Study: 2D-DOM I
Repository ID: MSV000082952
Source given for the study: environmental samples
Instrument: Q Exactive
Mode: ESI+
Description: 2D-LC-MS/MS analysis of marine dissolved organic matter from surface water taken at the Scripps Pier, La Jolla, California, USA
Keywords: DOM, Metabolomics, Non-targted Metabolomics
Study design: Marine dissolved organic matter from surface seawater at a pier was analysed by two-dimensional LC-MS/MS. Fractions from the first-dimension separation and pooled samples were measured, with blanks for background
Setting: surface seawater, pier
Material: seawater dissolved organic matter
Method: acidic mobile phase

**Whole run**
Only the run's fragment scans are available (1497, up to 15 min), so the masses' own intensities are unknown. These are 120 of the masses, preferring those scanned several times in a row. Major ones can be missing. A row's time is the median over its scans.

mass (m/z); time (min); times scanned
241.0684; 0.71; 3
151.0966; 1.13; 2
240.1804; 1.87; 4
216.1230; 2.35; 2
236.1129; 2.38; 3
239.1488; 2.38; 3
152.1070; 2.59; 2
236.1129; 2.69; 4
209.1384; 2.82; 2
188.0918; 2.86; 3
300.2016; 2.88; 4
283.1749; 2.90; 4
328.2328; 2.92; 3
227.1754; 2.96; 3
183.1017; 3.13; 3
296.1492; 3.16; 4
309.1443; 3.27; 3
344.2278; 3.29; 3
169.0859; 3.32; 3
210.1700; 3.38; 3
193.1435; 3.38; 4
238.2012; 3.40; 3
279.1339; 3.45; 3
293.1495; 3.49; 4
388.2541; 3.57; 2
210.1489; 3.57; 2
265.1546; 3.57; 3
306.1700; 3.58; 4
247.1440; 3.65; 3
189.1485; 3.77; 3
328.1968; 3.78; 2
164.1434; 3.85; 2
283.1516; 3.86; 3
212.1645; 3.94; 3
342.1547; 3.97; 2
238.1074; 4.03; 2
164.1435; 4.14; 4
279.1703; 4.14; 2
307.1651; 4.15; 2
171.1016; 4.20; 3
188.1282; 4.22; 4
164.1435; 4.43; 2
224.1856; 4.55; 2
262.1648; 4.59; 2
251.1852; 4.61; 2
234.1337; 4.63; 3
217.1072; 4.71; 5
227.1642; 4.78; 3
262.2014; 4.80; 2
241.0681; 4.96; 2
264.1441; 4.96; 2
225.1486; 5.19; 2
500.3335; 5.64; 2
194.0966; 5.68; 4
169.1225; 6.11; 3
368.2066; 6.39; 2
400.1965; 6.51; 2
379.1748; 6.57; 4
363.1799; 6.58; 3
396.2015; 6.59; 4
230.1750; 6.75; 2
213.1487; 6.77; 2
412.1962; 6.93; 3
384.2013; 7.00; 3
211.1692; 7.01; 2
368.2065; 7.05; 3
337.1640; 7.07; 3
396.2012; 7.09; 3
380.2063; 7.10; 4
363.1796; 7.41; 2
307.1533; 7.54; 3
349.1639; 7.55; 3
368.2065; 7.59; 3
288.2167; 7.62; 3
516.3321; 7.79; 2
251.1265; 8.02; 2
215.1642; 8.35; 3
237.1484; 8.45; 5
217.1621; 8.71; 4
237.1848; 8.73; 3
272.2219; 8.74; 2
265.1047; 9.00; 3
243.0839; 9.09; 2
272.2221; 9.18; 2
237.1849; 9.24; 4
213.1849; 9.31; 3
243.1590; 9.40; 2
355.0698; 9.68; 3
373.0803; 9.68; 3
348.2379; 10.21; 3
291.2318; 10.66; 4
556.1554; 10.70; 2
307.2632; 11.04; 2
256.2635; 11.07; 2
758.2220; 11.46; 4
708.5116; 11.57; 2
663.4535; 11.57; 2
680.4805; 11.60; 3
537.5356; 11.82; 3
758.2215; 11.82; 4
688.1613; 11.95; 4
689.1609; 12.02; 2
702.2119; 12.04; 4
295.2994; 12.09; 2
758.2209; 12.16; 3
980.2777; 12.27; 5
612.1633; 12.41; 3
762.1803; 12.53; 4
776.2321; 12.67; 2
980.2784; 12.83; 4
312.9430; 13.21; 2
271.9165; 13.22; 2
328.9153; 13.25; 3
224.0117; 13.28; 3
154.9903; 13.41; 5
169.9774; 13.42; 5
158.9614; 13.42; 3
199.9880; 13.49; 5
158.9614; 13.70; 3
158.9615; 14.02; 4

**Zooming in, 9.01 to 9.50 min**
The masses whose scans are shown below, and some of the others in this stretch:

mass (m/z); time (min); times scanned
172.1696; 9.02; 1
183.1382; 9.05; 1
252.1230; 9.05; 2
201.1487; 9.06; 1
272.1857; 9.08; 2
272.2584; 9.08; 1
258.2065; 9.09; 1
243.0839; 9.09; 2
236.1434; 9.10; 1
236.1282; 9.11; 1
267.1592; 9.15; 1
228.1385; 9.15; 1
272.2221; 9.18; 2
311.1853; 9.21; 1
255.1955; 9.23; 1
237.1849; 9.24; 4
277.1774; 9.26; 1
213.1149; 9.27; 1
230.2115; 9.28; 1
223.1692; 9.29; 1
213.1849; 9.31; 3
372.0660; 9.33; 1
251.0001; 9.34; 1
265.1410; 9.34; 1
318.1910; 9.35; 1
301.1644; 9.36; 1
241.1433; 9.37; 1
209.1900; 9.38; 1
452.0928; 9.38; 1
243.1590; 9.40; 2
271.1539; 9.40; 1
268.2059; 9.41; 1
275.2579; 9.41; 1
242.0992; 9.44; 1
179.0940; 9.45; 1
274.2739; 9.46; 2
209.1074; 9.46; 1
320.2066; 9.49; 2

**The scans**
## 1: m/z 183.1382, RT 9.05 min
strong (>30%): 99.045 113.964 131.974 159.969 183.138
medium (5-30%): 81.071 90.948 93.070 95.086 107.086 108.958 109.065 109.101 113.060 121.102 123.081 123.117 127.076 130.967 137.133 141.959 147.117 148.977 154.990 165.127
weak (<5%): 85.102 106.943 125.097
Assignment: C11H19O2+; most likely C11H18O2 as [M+H]+. No structure assigned.

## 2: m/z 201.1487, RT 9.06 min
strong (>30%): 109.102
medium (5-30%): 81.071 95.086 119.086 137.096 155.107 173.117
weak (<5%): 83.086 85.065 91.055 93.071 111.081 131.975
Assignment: Composition C11H21O3+; not identified further. Confidence 1.00.
Peaks: m/z 81.071 C6H9+; m/z 83.086 C6H11+; m/z 95.086 C7H11+; m/z 109.102 C8H13+; m/z 119.086 C9H11+; m/z 137.096 C9H13O+; m/z 155.107 C9H15O2+; m/z 173.117 C9H17O3+

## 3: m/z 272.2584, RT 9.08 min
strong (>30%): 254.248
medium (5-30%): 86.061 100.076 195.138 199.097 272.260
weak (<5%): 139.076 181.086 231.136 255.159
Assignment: C16H34NO2+; most likely C16H33NO2 as [M+H]+. No structure assigned. Confidence 0.79.
Peaks: m/z 86.061 C4H8NO+; m/z 100.076 C5H10NO+; m/z 254.248 C16H32NO+; m/z 272.260 C16H34NO2+ (precursor)
Structure candidates for C16H33NO2 [M+H]+, most likely first: CCCCCCCCCCCCN1CCOC(O)C1 (in silico) 0.11; not listed 0.89

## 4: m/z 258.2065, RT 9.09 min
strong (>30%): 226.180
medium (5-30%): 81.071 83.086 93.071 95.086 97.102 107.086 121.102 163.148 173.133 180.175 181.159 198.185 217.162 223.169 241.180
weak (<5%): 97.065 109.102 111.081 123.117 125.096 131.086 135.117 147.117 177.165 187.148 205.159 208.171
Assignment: Composition C14H28NO3+; not identified further. Confidence 1.00.
Peaks: m/z 81.071 C6H9+; m/z 83.086 C6H11+; m/z 93.071 C7H9+; m/z 95.086 C7H11+; m/z 97.102 C7H13+; m/z 107.086 C8H11+; m/z 121.102 C9H13+; m/z 163.148 C12H19+; m/z 173.133 C13H17+; m/z 180.175 C12H22N+; m/z 181.159 C12H21O+; m/z 198.185 C12H24NO+; m/z 205.159 C14H21O+; m/z 208.171 C13H22NO+; m/z 223.169 C14H23O2+; m/z 226.180 C13H24NO2+; m/z 241.180 C14H25O3+

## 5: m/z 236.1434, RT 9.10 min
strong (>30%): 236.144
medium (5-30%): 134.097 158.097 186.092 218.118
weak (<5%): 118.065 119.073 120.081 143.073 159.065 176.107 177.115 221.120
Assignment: Losses from the precursor: C6H6 to 158.097. Fragments with one fitting formula: 158.097 C11H12N+. Formula: undetermined. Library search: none.

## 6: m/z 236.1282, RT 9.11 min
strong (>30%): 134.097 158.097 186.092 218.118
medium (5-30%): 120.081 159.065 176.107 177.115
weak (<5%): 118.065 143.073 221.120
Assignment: C13H18NO3+; most likely C13H17NO3 as [M+H]+. No structure assigned. Confidence 0.97.
Peaks: m/z 120.081 C8H10N+; m/z 134.097 C9H12N+; m/z 158.097 C11H12N+; m/z 176.107 C11H14NO+; m/z 186.092 C12H12NO+; m/z 218.118 C13H16NO2+

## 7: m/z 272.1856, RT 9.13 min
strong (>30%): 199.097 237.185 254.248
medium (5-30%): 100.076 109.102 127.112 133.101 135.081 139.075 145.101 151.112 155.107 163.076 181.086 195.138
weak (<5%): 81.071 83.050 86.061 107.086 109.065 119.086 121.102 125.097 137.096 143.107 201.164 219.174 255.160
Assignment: C14H26NO4+; most likely C14H22O4 as [M+NH4]+. No structure assigned. Confidence 0.91.
Peaks: m/z 109.102 C8H13+; m/z 127.112 C8H15O+; m/z 133.101 C10H13+; m/z 135.081 C9H11O+; m/z 139.075 C8H11O2+; m/z 143.107 C8H15O2+; m/z 145.101 C11H13+; m/z 151.112 C10H15O+; m/z 155.107 C9H15O2+; m/z 195.138 C12H19O2+; m/z 199.097 C10H15O4+

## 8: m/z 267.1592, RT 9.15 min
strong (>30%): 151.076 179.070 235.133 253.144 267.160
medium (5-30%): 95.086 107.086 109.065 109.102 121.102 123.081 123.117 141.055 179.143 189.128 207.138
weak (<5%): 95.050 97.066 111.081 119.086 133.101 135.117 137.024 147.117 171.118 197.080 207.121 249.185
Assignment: C15H23O4+; most likely C15H22O4 as [M+H]+. No structure assigned. Confidence 0.97.
Peaks: m/z 95.050 C6H7O+; m/z 95.086 C7H11+; m/z 107.086 C8H11+; m/z 109.065 C7H9O+; m/z 109.102 C8H13+; m/z 119.086 C9H11+; m/z 121.102 C9H13+; m/z 123.081 C8H11O+; m/z 123.117 C9H15+; m/z 133.101 C10H13+; m/z 135.117 C10H15+; m/z 141.055 C7H9O3+; m/z 147.117 C11H15+; m/z 151.076 C9H11O2+; m/z 179.070 C10H11O3+; m/z 179.143 C12H19O+; m/z 189.128 C13H17O+; m/z 207.138 C13H19O2+; m/z 235.133 C14H19O3+; m/z 253.144 C14H21O4+; m/z 267.160 C15H23O4+ (precursor)

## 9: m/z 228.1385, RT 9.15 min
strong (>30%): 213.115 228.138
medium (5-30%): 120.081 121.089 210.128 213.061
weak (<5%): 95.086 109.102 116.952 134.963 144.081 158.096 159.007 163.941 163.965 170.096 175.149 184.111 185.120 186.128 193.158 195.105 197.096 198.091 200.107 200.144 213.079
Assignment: Composition C15H18NO+; not identified further. Confidence 1.00.
Peaks: m/z 95.086 C7H11+; m/z 120.081 C8H10N+; m/z 121.089 C8H11N+•; m/z 144.081 C10H10N+; m/z 158.096 C11H12N+; m/z 186.128 C13H16N+; m/z 197.096 C14H13O+; m/z 198.091 C13H12NO+; m/z 200.107 C13H14NO+; m/z 200.144 C14H18N+; m/z 210.128 C15H16N+; m/z 213.115 C14H15NO+•; m/z 228.138 C15H18NO+ (precursor)

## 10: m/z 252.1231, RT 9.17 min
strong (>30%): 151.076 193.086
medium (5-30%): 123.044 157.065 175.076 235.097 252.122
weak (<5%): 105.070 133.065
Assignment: Composition C13H18NO4+; not identified further. Confidence 1.00.
Peaks: m/z 123.044 C7H7O2+; m/z 151.076 C9H11O2+; m/z 157.065 C11H9O+; m/z 175.076 C11H11O2+; m/z 193.086 C11H13O3+; m/z 235.097 C13H15O4+; m/z 252.122 C13H18NO4+ (precursor)

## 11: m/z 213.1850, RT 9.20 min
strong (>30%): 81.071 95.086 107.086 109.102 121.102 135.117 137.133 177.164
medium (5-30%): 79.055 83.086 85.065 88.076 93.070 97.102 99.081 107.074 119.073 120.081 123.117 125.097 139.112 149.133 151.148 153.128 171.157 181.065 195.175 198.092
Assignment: C13H25O2+; most likely C13H24O2 as [M+H]+. No structure assigned. Confidence 0.89.
Peaks: m/z 79.055 C6H7+; m/z 81.071 C6H9+; m/z 83.086 C6H11+; m/z 85.065 C5H9O+; m/z 93.070 C7H9+; m/z 95.086 C7H11+; m/z 97.102 C7H13+; m/z 99.081 C6H11O+; m/z 107.086 C8H11+; m/z 109.102 C8H13+; m/z 123.117 C9H15+; m/z 125.097 C8H13O+; m/z 135.117 C10H15+; m/z 137.133 C10H17+; m/z 139.112 C9H15O+; m/z 149.133 C11H17+; m/z 151.148 C11H19+; m/z 153.128 C10H17O+; m/z 177.164 C13H21+; m/z 195.175 C13H23O+

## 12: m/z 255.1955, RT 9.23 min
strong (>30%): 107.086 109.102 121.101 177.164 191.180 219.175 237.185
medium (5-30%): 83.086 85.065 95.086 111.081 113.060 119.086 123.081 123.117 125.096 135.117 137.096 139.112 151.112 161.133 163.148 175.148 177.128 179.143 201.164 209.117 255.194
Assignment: Composition C15H27O3+; not identified further. Confidence 1.00.
Peaks: m/z 83.086 C6H11+; m/z 85.065 C5H9O+; m/z 95.086 C7H11+; m/z 107.086 C8H11+; m/z 109.102 C8H13+; m/z 111.081 C7H11O+; m/z 113.060 C6H9O2+; m/z 119.086 C9H11+; m/z 121.101 C9H13+; m/z 123.081 C8H11O+; m/z 123.117 C9H15+; m/z 125.096 C8H13O+; m/z 135.117 C10H15+; m/z 137.096 C9H13O+; m/z 139.112 C9H15O+; m/z 151.112 C10H15O+; m/z 161.133 C12H17+; m/z 163.148 C12H19+; m/z 175.148 C13H19+; m/z 177.128 C12H17O+; m/z 177.164 C13H21+; m/z 179.143 C12H19O+; m/z 191.180 C14H23+; m/z 201.164 C15H21+; m/z 219.175 C15H23O+; m/z 237.185 C15H25O2+; m/z 255.194 C15H27O3+ (precursor)

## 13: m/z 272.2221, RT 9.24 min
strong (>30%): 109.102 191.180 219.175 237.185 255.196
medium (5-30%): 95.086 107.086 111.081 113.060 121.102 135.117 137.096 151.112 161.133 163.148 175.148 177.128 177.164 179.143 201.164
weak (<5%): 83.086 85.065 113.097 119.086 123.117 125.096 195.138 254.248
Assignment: C15H30NO3+; most likely C15H26O3 as [M+NH4]+. No structure assigned. Confidence 0.98.
Peaks: m/z 85.065 C5H9O+; m/z 95.086 C7H11+; m/z 107.086 C8H11+; m/z 109.102 C8H13+; m/z 111.081 C7H11O+; m/z 113.060 C6H9O2+; m/z 113.097 C7H13O+; m/z 121.102 C9H13+; m/z 123.117 C9H15+; m/z 125.096 C8H13O+; m/z 135.117 C10H15+; m/z 137.096 C9H13O+; m/z 161.133 C12H17+; m/z 163.148 C12H19+; m/z 175.148 C13H19+; m/z 177.128 C12H17O+; m/z 177.164 C13H21+; m/z 179.143 C12H19O+; m/z 191.180 C14H23+; m/z 195.138 C12H19O2+; m/z 201.164 C15H21+; m/z 219.175 C15H23O+; m/z 237.185 C15H25O2+; m/z 255.196 C15H27O3+

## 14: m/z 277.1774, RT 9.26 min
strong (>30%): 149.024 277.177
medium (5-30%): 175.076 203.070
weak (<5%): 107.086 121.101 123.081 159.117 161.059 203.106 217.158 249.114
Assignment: Appears at about the same time as scan 13, and together they fit one molecule, C15H26O3, as [M+NH4]+ there and [M+Na]+ here. So this ion is probably C15H26NaO3+.

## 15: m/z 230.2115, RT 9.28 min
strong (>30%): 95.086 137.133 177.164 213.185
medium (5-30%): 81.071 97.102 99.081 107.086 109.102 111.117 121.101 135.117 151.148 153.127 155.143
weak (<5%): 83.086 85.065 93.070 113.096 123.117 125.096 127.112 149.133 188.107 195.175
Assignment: Comes out with scan 11, and together they fit one molecule, C13H24O2, as [M+H]+ there and [M+NH4]+ here. The ion is then C13H28NO2+.
Peaks: m/z 81.071 C6H9+; m/z 83.086 C6H11+; m/z 93.070 C7H9+; m/z 95.086 C7H11+; m/z 97.102 C7H13+; m/z 99.081 C6H11O+; m/z 107.086 C8H11+; m/z 109.102 C8H13+; m/z 111.117 C8H15+; m/z 121.101 C9H13+; m/z 135.117 C10H15+; m/z 137.133 C10H17+; m/z 151.148 C11H19+; m/z 153.127 C10H17O+; m/z 155.143 C10H19O+; m/z 177.164 C13H21+; m/z 195.175 C13H23O+; m/z 213.185 C13H25O2+

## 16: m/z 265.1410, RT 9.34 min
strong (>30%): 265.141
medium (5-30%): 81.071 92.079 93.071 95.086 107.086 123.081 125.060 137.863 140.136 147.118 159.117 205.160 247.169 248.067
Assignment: C13H22NaO4+; most likely C13H22O4 as [M+Na]+. No structure assigned. This ion alone may not settle the call. Confidence 0.91.
Peaks: m/z 81.071 C6H9+; m/z 93.071 C7H9+; m/z 95.086 C7H11+; m/z 107.086 C8H11+; m/z 123.081 C8H11O+; m/z 125.060 C7H9O2+; m/z 147.118 C11H15+; m/z 159.117 C12H15+; m/z 265.141 C13H22NaO4+ (precursor)

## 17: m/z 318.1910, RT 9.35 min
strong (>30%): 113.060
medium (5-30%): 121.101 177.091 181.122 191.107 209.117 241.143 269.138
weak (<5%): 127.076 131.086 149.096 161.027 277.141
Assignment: C15H28NO6+; most likely C15H24O6 as [M+NH4]+. No structure assigned. Confidence 0.92.
Peaks: m/z 113.060 C6H9O2+; m/z 121.101 C9H13+; m/z 127.076 C7H11O2+; m/z 149.096 C10H13O+; m/z 181.122 C11H17O2+; m/z 191.107 C12H15O2+; m/z 209.117 C12H17O3+; m/z 241.143 C13H21O4+; m/z 269.138 C14H21O5+
Structure candidates for C15H24O6 [M+NH4]+, most likely first: 2-[2-(2-prop-2-enoyloxypropoxy)propoxy]propyl prop-2-enoate, C=CC(=O)OCC(C)OCC(C)OCC(C)OC(=O)C=C 0.07; C=C(C)C(=O)OCCOCCCOCCOC(=O)C(=C)C 0.04; not listed 0.89

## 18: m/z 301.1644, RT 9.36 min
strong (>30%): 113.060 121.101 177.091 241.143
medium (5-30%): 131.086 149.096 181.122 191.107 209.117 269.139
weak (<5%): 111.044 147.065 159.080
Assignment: Comes out with scan 17, and the two masses fit one molecule, C15H24O6, as [M+NH4]+ there and [M+H]+ here. The ion is then C15H25O6+.
Peaks: m/z 113.060 C6H9O2+; m/z 121.101 C9H13+; m/z 131.086 C10H11+; m/z 149.096 C10H13O+; m/z 181.122 C11H17O2+; m/z 191.107 C12H15O2+; m/z 209.117 C12H17O3+; m/z 241.143 C13H21O4+; m/z 269.139 C14H21O5+

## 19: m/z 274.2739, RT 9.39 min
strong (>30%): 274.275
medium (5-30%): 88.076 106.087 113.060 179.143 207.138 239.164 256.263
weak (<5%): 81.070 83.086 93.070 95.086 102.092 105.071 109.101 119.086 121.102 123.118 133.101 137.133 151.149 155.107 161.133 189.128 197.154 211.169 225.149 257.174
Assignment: Composition C16H36NO2+; not identified further.

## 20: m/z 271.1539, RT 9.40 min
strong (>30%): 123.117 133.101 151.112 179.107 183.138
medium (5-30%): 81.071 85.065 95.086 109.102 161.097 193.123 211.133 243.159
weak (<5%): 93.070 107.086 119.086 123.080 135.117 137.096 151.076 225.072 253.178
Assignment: Composition C14H23O5+; not identified further. Confidence 1.00.
Peaks: m/z 81.071 C6H9+; m/z 85.065 C5H9O+; m/z 95.086 C7H11+; m/z 109.102 C8H13+; m/z 123.117 C9H15+; m/z 133.101 C10H13+; m/z 151.112 C10H15O+; m/z 161.097 C11H13O+; m/z 179.107 C11H15O2+; m/z 183.138 C11H19O2+; m/z 193.123 C12H17O2+; m/z 211.133 C12H19O3+; m/z 243.159 C13H23O4+

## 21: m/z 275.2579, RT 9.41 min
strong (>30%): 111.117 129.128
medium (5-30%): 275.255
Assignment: Composition C16H35O3+; not identified further. Confidence 0.96.
Peaks: m/z 111.117 C8H15+; m/z 129.128 C8H17O+; m/z 275.255 C16H35O3+ (precursor)

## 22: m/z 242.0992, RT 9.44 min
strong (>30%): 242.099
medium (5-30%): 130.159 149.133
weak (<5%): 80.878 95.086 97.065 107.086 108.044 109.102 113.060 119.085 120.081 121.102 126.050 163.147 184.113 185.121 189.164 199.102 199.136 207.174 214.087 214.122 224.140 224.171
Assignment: Fragments with one fitting formula: 113.060 C6H9O2+, 97.065 C6H9O+. Formula: undetermined. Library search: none.

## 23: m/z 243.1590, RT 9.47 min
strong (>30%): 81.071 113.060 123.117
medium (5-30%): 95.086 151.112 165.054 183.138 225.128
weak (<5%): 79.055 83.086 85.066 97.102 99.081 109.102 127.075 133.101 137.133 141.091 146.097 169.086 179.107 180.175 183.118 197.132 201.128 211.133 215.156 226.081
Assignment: Comes out with scan 16, and together they fit one molecule, C13H22O4, as [M+Na]+ there and [M+H]+ here. So this ion is probably C13H23O4+.
Peaks: m/z 79.055 C6H7+; m/z 81.071 C6H9+; m/z 83.086 C6H11+; m/z 95.086 C7H11+; m/z 109.102 C8H13+; m/z 113.060 C6H9O2+; m/z 123.117 C9H15+; m/z 151.112 C10H15O+; m/z 183.138 C11H19O2+

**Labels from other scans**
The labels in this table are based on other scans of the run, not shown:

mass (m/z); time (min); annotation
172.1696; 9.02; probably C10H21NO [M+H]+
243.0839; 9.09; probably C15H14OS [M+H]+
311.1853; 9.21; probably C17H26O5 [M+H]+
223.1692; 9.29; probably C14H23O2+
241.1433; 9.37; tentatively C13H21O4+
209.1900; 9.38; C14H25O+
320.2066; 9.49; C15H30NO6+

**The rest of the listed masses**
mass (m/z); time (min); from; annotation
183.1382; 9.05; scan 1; probably C11H18O2 [M+H]+
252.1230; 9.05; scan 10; C13H18NO4+
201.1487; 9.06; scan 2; C11H21O3+
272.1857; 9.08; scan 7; probably C14H22O4 [M+NH4]+
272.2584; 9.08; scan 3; probably C16H33NO2 [M+H]+
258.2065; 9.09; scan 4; C14H28NO3+
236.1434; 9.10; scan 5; unlabelled
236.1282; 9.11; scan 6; probably C13H17NO3 [M+H]+
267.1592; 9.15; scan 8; probably C15H22O4 [M+H]+
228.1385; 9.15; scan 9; C15H18NO+
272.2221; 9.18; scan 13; probably C15H26O3 [M+NH4]+
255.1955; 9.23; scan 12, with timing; probably [M+H]+ of the molecule that gives 272.2221 (C15H26O3)
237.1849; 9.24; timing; probably [M+H-H2O]+ of the molecule that gives 272.2221 (C15H26O3)
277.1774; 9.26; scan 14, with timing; probably [M+Na]+ of the molecule that gives 272.2221 (C15H26O3)
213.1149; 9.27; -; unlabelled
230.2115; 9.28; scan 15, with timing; probably [M+NH4]+ of the molecule that gives 213.1849 (C13H24O2)
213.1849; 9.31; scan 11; probably C13H24O2 [M+H]+
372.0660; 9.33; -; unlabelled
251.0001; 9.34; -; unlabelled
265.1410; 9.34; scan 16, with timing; probably [M+Na]+ of the molecule that gives 243.1590 (C13H22O4)
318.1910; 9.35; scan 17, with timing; probably [M+NH4]+ of the molecule that gives 301.1644 (C15H24O6)
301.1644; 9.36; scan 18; probably C15H24O6 [M+H]+
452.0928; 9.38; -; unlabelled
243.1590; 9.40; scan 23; probably C13H22O4 [M+H]+
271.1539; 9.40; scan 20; C14H23O5+
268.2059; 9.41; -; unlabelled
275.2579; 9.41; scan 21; C16H35O3+
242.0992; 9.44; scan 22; unlabelled
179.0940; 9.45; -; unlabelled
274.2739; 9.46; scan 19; probably C16H36NO2+
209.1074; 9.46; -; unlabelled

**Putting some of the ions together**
- At 9.18 min, 4 masses probably come from one molecule, C15H26O3: 272.2221 [M+NH4]+, 255.1955 [M+H]+, 277.1774 [M+Na]+ and 237.1849 [M+H-H2O]+.
- At 9.31 min, 2 masses probably come from one molecule, C13H24O2: 213.1849 [M+H]+ and 230.2115 [M+NH4]+.
- At 9.36 min, 2 masses probably come from one molecule, C15H24O6: 301.1644 [M+H]+ and 318.1910 [M+NH4]+.
- At 9.40 min, 2 masses probably come from one molecule, C13H22O4: 243.1590 [M+H]+ and 265.1410 [M+Na]+.